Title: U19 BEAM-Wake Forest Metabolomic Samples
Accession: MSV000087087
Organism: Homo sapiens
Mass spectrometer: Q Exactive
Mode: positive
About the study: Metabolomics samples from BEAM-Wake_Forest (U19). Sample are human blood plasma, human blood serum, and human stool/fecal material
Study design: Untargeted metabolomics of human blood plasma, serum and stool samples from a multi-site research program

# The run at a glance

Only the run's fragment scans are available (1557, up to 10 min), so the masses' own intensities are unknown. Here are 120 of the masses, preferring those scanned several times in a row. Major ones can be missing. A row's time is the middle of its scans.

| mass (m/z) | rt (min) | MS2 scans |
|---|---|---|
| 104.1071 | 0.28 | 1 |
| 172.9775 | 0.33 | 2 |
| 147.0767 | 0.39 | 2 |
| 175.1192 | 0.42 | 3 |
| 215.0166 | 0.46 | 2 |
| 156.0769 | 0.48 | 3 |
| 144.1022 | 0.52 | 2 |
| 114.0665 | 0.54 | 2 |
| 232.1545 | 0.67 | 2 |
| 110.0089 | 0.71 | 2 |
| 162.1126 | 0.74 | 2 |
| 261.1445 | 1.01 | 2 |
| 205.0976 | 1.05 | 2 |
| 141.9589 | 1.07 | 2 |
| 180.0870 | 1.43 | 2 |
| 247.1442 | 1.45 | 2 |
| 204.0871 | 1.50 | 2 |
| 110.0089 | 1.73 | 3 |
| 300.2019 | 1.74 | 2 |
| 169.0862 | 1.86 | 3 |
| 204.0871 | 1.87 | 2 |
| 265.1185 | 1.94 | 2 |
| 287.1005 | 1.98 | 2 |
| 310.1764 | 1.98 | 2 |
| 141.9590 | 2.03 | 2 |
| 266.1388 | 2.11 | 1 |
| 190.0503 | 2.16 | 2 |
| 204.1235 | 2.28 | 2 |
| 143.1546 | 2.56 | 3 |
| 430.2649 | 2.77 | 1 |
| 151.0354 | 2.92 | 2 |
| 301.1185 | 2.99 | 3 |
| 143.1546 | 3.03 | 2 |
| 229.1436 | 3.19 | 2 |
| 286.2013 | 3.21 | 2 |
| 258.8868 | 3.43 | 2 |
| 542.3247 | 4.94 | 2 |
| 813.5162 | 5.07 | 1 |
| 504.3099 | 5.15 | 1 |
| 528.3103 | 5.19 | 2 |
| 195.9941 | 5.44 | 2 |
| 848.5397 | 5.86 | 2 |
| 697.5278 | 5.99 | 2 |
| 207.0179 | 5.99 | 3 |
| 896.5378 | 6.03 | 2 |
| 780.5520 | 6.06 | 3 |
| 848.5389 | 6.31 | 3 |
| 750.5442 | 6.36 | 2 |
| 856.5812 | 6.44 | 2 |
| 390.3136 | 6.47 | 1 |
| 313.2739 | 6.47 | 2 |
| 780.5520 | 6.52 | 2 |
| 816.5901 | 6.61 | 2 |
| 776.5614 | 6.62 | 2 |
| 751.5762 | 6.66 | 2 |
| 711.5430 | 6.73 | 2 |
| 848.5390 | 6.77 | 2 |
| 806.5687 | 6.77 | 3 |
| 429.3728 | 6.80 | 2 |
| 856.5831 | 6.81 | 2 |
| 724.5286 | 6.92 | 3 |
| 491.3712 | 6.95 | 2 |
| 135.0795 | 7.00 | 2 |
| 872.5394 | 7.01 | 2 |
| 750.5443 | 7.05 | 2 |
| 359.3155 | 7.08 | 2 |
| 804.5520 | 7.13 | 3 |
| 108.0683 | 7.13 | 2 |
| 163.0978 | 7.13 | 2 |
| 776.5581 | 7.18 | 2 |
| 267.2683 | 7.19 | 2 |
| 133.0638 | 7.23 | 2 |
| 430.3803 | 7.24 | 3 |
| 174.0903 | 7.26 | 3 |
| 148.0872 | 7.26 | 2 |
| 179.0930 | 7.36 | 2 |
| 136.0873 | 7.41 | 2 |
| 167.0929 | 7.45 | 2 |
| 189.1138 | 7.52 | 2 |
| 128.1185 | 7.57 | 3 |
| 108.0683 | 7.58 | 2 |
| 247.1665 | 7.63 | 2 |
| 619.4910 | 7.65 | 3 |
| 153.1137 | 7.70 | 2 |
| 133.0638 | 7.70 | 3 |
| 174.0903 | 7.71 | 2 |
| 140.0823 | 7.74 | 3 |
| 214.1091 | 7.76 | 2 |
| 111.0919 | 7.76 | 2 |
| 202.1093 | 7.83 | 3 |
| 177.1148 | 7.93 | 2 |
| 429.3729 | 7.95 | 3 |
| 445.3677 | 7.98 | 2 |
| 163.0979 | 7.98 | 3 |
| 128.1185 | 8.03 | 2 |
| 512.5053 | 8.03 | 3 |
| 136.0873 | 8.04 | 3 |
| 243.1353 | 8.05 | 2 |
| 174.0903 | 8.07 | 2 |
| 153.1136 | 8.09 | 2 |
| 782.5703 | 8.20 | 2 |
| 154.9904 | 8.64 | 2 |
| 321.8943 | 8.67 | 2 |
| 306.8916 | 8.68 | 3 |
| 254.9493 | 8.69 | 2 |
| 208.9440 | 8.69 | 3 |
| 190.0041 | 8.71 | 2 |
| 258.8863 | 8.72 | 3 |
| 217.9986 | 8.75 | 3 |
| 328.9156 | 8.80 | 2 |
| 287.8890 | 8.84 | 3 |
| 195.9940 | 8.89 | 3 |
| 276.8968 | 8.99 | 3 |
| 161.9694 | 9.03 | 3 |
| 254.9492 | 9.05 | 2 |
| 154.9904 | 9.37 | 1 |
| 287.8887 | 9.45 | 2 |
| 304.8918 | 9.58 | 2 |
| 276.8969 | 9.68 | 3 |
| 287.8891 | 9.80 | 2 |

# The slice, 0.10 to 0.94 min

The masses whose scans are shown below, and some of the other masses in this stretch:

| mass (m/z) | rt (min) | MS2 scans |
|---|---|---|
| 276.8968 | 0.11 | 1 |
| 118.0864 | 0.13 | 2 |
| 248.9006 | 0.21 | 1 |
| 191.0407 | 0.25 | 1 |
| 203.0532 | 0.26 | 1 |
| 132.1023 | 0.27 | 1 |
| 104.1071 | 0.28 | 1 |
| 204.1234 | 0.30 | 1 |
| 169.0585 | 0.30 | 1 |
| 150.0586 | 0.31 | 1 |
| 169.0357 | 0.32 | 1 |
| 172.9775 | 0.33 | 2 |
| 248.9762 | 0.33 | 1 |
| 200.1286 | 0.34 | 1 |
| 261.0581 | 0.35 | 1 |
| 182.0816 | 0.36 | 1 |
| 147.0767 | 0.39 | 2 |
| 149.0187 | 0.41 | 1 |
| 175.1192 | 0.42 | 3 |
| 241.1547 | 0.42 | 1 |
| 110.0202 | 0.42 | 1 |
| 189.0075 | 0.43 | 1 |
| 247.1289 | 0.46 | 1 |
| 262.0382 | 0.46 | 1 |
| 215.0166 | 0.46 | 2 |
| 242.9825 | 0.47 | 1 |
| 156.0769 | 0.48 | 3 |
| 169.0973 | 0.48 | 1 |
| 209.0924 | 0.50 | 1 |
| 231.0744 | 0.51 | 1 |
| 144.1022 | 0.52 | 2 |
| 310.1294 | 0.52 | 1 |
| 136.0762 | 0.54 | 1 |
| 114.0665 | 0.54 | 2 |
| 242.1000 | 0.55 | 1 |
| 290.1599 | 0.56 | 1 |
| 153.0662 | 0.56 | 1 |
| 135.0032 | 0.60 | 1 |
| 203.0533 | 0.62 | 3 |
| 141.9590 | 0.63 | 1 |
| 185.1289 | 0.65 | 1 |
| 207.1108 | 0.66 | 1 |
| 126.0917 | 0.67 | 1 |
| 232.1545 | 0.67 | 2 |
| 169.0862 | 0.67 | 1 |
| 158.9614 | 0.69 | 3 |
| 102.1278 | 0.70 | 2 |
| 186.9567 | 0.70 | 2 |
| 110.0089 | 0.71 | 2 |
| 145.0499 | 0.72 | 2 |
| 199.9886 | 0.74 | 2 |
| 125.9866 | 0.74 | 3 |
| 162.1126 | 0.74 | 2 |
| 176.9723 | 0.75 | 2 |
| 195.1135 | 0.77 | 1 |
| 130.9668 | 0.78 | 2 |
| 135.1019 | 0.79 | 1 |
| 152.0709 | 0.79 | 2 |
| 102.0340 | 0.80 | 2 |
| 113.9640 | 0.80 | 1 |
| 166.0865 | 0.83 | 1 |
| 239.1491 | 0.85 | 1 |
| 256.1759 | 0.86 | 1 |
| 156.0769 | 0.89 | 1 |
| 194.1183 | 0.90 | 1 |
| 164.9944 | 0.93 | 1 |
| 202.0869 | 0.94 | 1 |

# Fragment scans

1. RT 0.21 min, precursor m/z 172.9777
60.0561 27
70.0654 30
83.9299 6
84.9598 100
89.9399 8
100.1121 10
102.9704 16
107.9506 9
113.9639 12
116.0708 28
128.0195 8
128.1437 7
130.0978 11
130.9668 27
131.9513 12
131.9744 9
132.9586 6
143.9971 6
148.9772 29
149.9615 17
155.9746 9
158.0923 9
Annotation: Reads as inorganic or metal-containing ion.

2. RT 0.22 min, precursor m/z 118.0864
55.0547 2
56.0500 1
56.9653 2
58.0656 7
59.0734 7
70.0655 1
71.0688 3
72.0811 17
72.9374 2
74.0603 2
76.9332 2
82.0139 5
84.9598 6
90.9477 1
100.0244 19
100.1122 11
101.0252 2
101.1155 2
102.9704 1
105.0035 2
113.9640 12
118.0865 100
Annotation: Tentative composition C5H12NO2+.

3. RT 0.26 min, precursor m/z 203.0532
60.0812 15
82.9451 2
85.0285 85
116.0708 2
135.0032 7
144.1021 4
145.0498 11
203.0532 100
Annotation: Tentative composition C6H12NaO6+.
Annotated peaks:
- 85.0285: C4H5O2+
- 145.0498: C6H9O4+
- 203.0532: C6H12NaO6+ precursor

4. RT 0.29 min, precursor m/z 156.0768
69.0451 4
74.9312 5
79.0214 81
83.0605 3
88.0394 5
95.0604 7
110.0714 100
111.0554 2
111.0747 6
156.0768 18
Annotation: Likely histidine, NC(Cc1c[nH]cn1)C(=O)O (C6H9N3O2, [M+H]+). Class: Carboxylic acids and derivatives.
Annotated peaks:
- 88.0394: C3H6NO2+ loss of C3H4N2
- 95.0604: C5H7N2+ loss of CH3NO2
- 110.0714: C5H8N3+ histidine immonium
- 156.0768: C6H10N3O2+ precursor
Candidates for C6H9N3O2 [M+H]+, with the chance of each:
- 0.89 histidine, NC(Cc1c[nH]cn1)C(=O)O
- 0.11 none of these

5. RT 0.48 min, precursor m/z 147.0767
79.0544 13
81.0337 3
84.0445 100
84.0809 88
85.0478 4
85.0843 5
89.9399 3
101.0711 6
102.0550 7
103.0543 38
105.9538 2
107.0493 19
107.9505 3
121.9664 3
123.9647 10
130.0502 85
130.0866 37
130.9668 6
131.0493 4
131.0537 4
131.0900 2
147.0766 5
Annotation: The ion is C5H11N2O3+. This scan alone may not settle the call.

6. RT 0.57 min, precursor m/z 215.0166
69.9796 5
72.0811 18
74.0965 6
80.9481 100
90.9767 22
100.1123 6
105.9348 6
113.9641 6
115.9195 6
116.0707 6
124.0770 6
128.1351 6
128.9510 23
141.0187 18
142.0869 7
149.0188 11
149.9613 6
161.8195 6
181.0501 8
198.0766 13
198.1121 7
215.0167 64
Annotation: Tentative composition C6H8NaO7+. This scan alone may not settle the call. Much of the strong signal is not assigned to this ion.

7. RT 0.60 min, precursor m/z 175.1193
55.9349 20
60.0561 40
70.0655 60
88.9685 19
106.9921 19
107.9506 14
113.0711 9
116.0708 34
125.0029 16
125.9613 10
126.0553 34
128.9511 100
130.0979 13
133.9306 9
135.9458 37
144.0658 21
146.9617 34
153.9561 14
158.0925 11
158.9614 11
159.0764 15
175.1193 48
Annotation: The ion is C6H15N4O2+. Much of the strong signal is not assigned to this ion.

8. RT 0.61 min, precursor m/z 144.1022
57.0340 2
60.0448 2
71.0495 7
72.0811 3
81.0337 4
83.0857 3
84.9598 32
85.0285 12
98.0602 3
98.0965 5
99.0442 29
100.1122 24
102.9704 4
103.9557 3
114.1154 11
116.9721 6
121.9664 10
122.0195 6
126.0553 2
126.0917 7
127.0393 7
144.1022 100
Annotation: Tentative composition C7H14NO2+.
Annotated peaks:
- 57.0340: C3H5O+ loss of C4H9NO
- 60.0448: C2H6NO+ loss of C5H8O
- 71.0495: C4H7O+ loss of C3H7NO
- 72.0811: C4H10N+ loss of C3H4O2
- 81.0337: C5H5O+
- 83.0857: C6H11+ loss of CH3NO2
- 85.0285: C4H5O2+ loss of C3H9N
- 98.0602: C5H8NO+ loss of C2H6O
- 98.0965: C6H12N+ loss of CH2O2
- 99.0442: C5H7O2+ loss of C2H7N
- 100.1122: C6H14N+ loss of CO2
- 126.0917: C7H12NO+ loss of H2O
- 144.1022: C7H14NO2+ precursor

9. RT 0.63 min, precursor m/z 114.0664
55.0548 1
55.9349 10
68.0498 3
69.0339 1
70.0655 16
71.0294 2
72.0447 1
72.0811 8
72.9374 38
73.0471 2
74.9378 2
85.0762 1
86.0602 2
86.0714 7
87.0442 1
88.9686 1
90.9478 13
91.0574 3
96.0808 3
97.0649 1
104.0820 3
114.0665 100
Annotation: Tentative composition C4H8N3O+.

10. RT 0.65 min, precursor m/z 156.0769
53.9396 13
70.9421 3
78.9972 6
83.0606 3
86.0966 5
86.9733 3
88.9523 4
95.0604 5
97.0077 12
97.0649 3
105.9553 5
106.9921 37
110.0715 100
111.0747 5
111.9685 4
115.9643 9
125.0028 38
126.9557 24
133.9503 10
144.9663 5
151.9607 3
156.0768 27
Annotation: [M+H]+ of C6H9N3O2: histidine, NC(Cc1c[nH]cn1)C(=O)O. Much of the strong signal is not assigned to this ion.

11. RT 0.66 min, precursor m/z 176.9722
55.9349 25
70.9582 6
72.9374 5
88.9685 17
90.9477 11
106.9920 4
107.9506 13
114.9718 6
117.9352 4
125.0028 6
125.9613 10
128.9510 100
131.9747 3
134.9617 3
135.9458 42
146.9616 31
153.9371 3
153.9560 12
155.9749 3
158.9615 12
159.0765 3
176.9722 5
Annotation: Reads as inorganic or metal-containing ion.

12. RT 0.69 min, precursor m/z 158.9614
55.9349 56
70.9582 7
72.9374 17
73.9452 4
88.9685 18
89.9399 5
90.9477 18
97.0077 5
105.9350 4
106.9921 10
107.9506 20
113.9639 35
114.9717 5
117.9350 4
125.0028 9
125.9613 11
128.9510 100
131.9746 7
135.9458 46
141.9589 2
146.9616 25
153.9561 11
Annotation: Reads as salt cluster ion.

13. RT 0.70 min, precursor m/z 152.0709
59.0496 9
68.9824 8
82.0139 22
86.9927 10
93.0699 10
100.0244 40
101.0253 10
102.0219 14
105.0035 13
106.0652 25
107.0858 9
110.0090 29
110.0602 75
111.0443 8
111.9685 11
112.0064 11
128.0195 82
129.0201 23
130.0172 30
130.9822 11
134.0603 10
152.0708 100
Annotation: The ion is C8H10NO2+. Much of the strong signal is not assigned to this ion.

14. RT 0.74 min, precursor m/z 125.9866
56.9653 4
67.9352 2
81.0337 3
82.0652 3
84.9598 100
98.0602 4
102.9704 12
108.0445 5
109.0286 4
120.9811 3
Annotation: Reads as calcium adduct ion (CaC3H4NO2+).

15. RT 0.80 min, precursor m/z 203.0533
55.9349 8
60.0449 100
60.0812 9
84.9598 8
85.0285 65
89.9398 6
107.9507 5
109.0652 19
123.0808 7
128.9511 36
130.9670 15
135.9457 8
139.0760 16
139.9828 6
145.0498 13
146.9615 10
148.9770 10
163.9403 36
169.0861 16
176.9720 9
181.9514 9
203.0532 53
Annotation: Fragments with one fitting formula: 85.0285 C4H5O2+, 60.0449 C2H6NO+. Possible markers: 85.0285 (the acylcarnitine marker). No confident formula. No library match.

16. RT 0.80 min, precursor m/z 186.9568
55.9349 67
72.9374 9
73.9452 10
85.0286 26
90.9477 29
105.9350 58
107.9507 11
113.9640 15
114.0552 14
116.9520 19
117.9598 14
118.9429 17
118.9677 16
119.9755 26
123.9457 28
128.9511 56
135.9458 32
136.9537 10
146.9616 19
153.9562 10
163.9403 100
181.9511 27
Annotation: Reads as inorganic or metal-containing ion.

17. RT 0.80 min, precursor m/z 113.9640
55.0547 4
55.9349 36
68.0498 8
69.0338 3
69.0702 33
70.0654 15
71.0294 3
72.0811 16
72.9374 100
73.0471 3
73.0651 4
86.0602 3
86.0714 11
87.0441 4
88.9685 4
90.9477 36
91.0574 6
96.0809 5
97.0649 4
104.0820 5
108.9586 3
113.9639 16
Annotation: Reads as iron adduct ion (FeC2H4NO+).

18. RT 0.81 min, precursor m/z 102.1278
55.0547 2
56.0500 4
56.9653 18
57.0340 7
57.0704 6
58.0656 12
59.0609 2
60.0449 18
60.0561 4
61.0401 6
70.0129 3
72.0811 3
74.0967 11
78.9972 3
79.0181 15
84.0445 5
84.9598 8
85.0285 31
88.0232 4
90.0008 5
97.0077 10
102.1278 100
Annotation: C6H16N+; most likely C6H15N as [M+H]+. No structure assigned.

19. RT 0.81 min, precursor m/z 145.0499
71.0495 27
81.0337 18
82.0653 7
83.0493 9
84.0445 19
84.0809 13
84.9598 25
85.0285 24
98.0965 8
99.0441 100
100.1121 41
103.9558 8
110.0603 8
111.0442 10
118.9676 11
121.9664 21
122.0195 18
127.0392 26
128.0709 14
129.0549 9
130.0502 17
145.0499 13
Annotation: Neutral losses: H2O to 127.0392, CH2O2 to 99.0441, C2H4O2 to 85.0285, C2H2O3 to 71.0495. Fragments with one fitting formula: 129.0549 C6H9O3+, 127.0392 C6H7O3+, 111.0442 C6H7O2+, 110.0603 C6H8NO+, 99.0441 C5H7O2+, 85.0285 C4H5O2+, 84.0445 C4H6NO+, 83.0493 C5H7O+, 82.0653 C5H8N+, 81.0337 C5H5O+, 71.0495 C4H7O+. Possible markers: 84.0445 (glutamate or glutamine fragment). No confident formula. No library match.

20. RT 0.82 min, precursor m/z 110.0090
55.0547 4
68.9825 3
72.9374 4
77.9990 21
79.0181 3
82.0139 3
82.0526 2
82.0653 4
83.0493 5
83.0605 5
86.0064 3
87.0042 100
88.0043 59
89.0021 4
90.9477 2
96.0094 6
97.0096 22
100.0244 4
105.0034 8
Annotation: Reads as magnesium adduct ion (MgC3H4NO2+). This scan alone may not settle the call.

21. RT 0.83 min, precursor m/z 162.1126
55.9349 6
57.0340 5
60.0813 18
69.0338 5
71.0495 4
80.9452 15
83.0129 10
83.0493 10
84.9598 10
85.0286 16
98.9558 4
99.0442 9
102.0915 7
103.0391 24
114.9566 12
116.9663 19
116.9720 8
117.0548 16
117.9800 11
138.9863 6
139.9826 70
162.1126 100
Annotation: The ion is C7H16NO3+.

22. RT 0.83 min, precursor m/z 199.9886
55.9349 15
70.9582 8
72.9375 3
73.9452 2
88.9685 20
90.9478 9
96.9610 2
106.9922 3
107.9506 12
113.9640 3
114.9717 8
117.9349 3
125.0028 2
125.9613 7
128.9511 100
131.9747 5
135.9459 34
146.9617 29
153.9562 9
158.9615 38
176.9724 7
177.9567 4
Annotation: Reads as inorganic or metal-containing ion.

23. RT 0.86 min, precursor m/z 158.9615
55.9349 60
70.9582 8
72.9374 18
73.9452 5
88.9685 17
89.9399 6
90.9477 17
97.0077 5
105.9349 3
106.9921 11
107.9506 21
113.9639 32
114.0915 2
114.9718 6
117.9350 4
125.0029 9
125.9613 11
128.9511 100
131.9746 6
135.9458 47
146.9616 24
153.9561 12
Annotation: Reads as salt cluster ion.

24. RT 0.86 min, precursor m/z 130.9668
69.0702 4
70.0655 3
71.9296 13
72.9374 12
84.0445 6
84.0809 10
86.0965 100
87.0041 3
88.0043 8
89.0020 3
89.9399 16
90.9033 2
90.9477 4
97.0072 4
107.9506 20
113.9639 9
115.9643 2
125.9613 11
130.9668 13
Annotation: Reads as iron adduct ion (FeC2H5NO2+).

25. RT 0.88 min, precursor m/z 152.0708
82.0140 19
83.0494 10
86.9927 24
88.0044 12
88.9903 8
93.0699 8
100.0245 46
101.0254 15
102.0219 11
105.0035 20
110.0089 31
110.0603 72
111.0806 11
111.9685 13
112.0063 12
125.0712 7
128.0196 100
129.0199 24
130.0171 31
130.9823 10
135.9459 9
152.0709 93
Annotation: The ion is C8H10NO2+. Much of the strong signal is not assigned to this ion.

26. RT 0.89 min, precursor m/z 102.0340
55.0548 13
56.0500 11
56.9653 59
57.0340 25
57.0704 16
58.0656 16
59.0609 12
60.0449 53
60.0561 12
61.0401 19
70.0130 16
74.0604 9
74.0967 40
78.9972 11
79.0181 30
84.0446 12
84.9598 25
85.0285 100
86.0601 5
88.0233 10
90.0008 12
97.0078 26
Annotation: No confident formula. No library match.

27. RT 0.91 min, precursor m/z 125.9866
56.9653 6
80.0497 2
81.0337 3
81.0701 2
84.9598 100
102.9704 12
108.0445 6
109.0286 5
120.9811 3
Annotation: Reads as calcium adduct ion (CaC3H4NO2+).

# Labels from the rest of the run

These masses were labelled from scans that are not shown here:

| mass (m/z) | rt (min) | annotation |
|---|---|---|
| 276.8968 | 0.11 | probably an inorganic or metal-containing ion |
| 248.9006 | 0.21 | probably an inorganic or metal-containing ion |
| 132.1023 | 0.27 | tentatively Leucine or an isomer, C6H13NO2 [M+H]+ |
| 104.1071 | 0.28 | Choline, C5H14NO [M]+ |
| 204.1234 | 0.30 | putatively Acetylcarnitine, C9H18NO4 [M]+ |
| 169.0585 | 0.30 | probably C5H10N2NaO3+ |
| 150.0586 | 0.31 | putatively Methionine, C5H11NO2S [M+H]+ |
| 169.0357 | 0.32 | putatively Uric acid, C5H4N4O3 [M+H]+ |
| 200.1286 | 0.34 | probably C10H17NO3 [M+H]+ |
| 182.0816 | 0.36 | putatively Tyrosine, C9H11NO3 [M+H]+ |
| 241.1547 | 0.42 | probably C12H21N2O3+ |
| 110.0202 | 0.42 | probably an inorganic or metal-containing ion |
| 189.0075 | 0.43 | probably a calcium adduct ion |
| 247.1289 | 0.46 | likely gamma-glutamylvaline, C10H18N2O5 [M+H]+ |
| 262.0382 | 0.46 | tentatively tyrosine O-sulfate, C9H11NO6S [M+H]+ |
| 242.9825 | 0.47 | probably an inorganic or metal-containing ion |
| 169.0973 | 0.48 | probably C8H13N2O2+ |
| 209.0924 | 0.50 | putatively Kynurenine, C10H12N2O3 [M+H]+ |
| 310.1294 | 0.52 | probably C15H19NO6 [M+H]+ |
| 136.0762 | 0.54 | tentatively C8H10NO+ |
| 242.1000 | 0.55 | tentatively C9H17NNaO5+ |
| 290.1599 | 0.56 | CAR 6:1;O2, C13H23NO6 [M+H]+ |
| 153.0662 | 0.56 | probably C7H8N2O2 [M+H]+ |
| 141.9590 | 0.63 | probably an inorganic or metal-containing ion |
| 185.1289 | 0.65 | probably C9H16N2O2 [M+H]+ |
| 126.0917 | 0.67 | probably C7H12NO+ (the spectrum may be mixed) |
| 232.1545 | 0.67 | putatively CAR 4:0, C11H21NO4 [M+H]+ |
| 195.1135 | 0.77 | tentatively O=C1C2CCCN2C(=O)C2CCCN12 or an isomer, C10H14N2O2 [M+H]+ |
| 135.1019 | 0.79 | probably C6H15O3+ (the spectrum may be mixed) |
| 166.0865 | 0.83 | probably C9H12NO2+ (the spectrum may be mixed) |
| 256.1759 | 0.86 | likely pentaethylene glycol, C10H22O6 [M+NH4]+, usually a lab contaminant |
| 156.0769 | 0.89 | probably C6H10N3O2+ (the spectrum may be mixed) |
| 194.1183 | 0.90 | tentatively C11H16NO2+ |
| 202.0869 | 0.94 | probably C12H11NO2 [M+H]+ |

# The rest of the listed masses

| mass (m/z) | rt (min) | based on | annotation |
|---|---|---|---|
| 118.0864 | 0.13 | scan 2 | tentatively C5H12NO2+ |
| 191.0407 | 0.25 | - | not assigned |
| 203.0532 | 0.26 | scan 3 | tentatively C6H12NaO6+ |
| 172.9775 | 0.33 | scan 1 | probably an inorganic or metal-containing ion |
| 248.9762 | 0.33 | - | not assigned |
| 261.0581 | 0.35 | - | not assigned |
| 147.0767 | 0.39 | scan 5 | probably C5H11N2O3+ |
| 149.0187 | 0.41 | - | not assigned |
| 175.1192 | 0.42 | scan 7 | probably C6H15N4O2+ (the spectrum may be mixed) |
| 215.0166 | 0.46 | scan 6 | tentatively C6H8NaO7+ (the spectrum may be mixed) |
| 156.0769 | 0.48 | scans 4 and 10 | likely histidine, C6H9N3O2 [M+H]+ |
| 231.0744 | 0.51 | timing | probably [M+Na]+ of the molecule that gives 209.0924 (putatively Kynurenine) |
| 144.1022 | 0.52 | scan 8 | tentatively C7H14NO2+ |
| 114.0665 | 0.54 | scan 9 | tentatively C4H8N3O+ |
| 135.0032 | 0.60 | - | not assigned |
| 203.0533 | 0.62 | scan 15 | not assigned |
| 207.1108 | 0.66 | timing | probably [M+Na]+ of the molecule that gives 185.1289 (C9H16N2O2) |
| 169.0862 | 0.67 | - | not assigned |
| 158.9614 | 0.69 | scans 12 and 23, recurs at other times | probably a salt cluster ion (perhaps background, or a peak's tail) |
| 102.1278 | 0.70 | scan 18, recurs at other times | probably C6H15N [M+H]+ (perhaps background, or a peak's tail) |
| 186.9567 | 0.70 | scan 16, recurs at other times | probably an inorganic or metal-containing ion (perhaps background, or a peak's tail) |
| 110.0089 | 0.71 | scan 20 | probably a magnesium adduct ion |
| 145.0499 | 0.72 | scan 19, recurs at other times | not assigned (perhaps background, or a peak's tail) |
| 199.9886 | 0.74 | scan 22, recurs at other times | probably an inorganic or metal-containing ion (perhaps background, or a peak's tail) |
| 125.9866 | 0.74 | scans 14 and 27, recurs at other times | probably a calcium adduct ion (perhaps background, or a peak's tail) |
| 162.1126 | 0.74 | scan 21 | probably C7H16NO3+ |
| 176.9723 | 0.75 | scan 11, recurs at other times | probably an inorganic or metal-containing ion (perhaps background, or a peak's tail) |
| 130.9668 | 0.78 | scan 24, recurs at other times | probably an iron adduct ion (perhaps background, or a peak's tail) |
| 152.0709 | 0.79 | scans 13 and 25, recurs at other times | probably C8H10NO2+ (the spectrum may be mixed) (perhaps background, or a peak's tail) |
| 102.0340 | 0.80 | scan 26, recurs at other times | not assigned (perhaps background, or a peak's tail) |
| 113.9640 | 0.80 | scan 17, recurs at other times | probably an iron adduct ion (perhaps background, or a peak's tail) |
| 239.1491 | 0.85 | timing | probably [M+H]+ of the molecule that gives 256.1759 (likely pentaethylene glycol), usually a lab contaminant |
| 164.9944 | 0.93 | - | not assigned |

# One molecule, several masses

- At 0.50 min, 2 masses probably come from one molecule, putatively Kynurenine (C10H12N2O3): 209.0924 [M+H]+ and 231.0744 [M+Na]+.
- At 0.65 min, 2 masses probably come from one molecule, C9H16N2O2: 185.1289 [M+H]+ and 207.1108 [M+Na]+.
- At 0.86 min, 2 masses probably come from one molecule, likely pentaethylene glycol (C10H22O6), usually a lab contaminant: 256.1759 [M+NH4]+ and 239.1491 [M+H]+.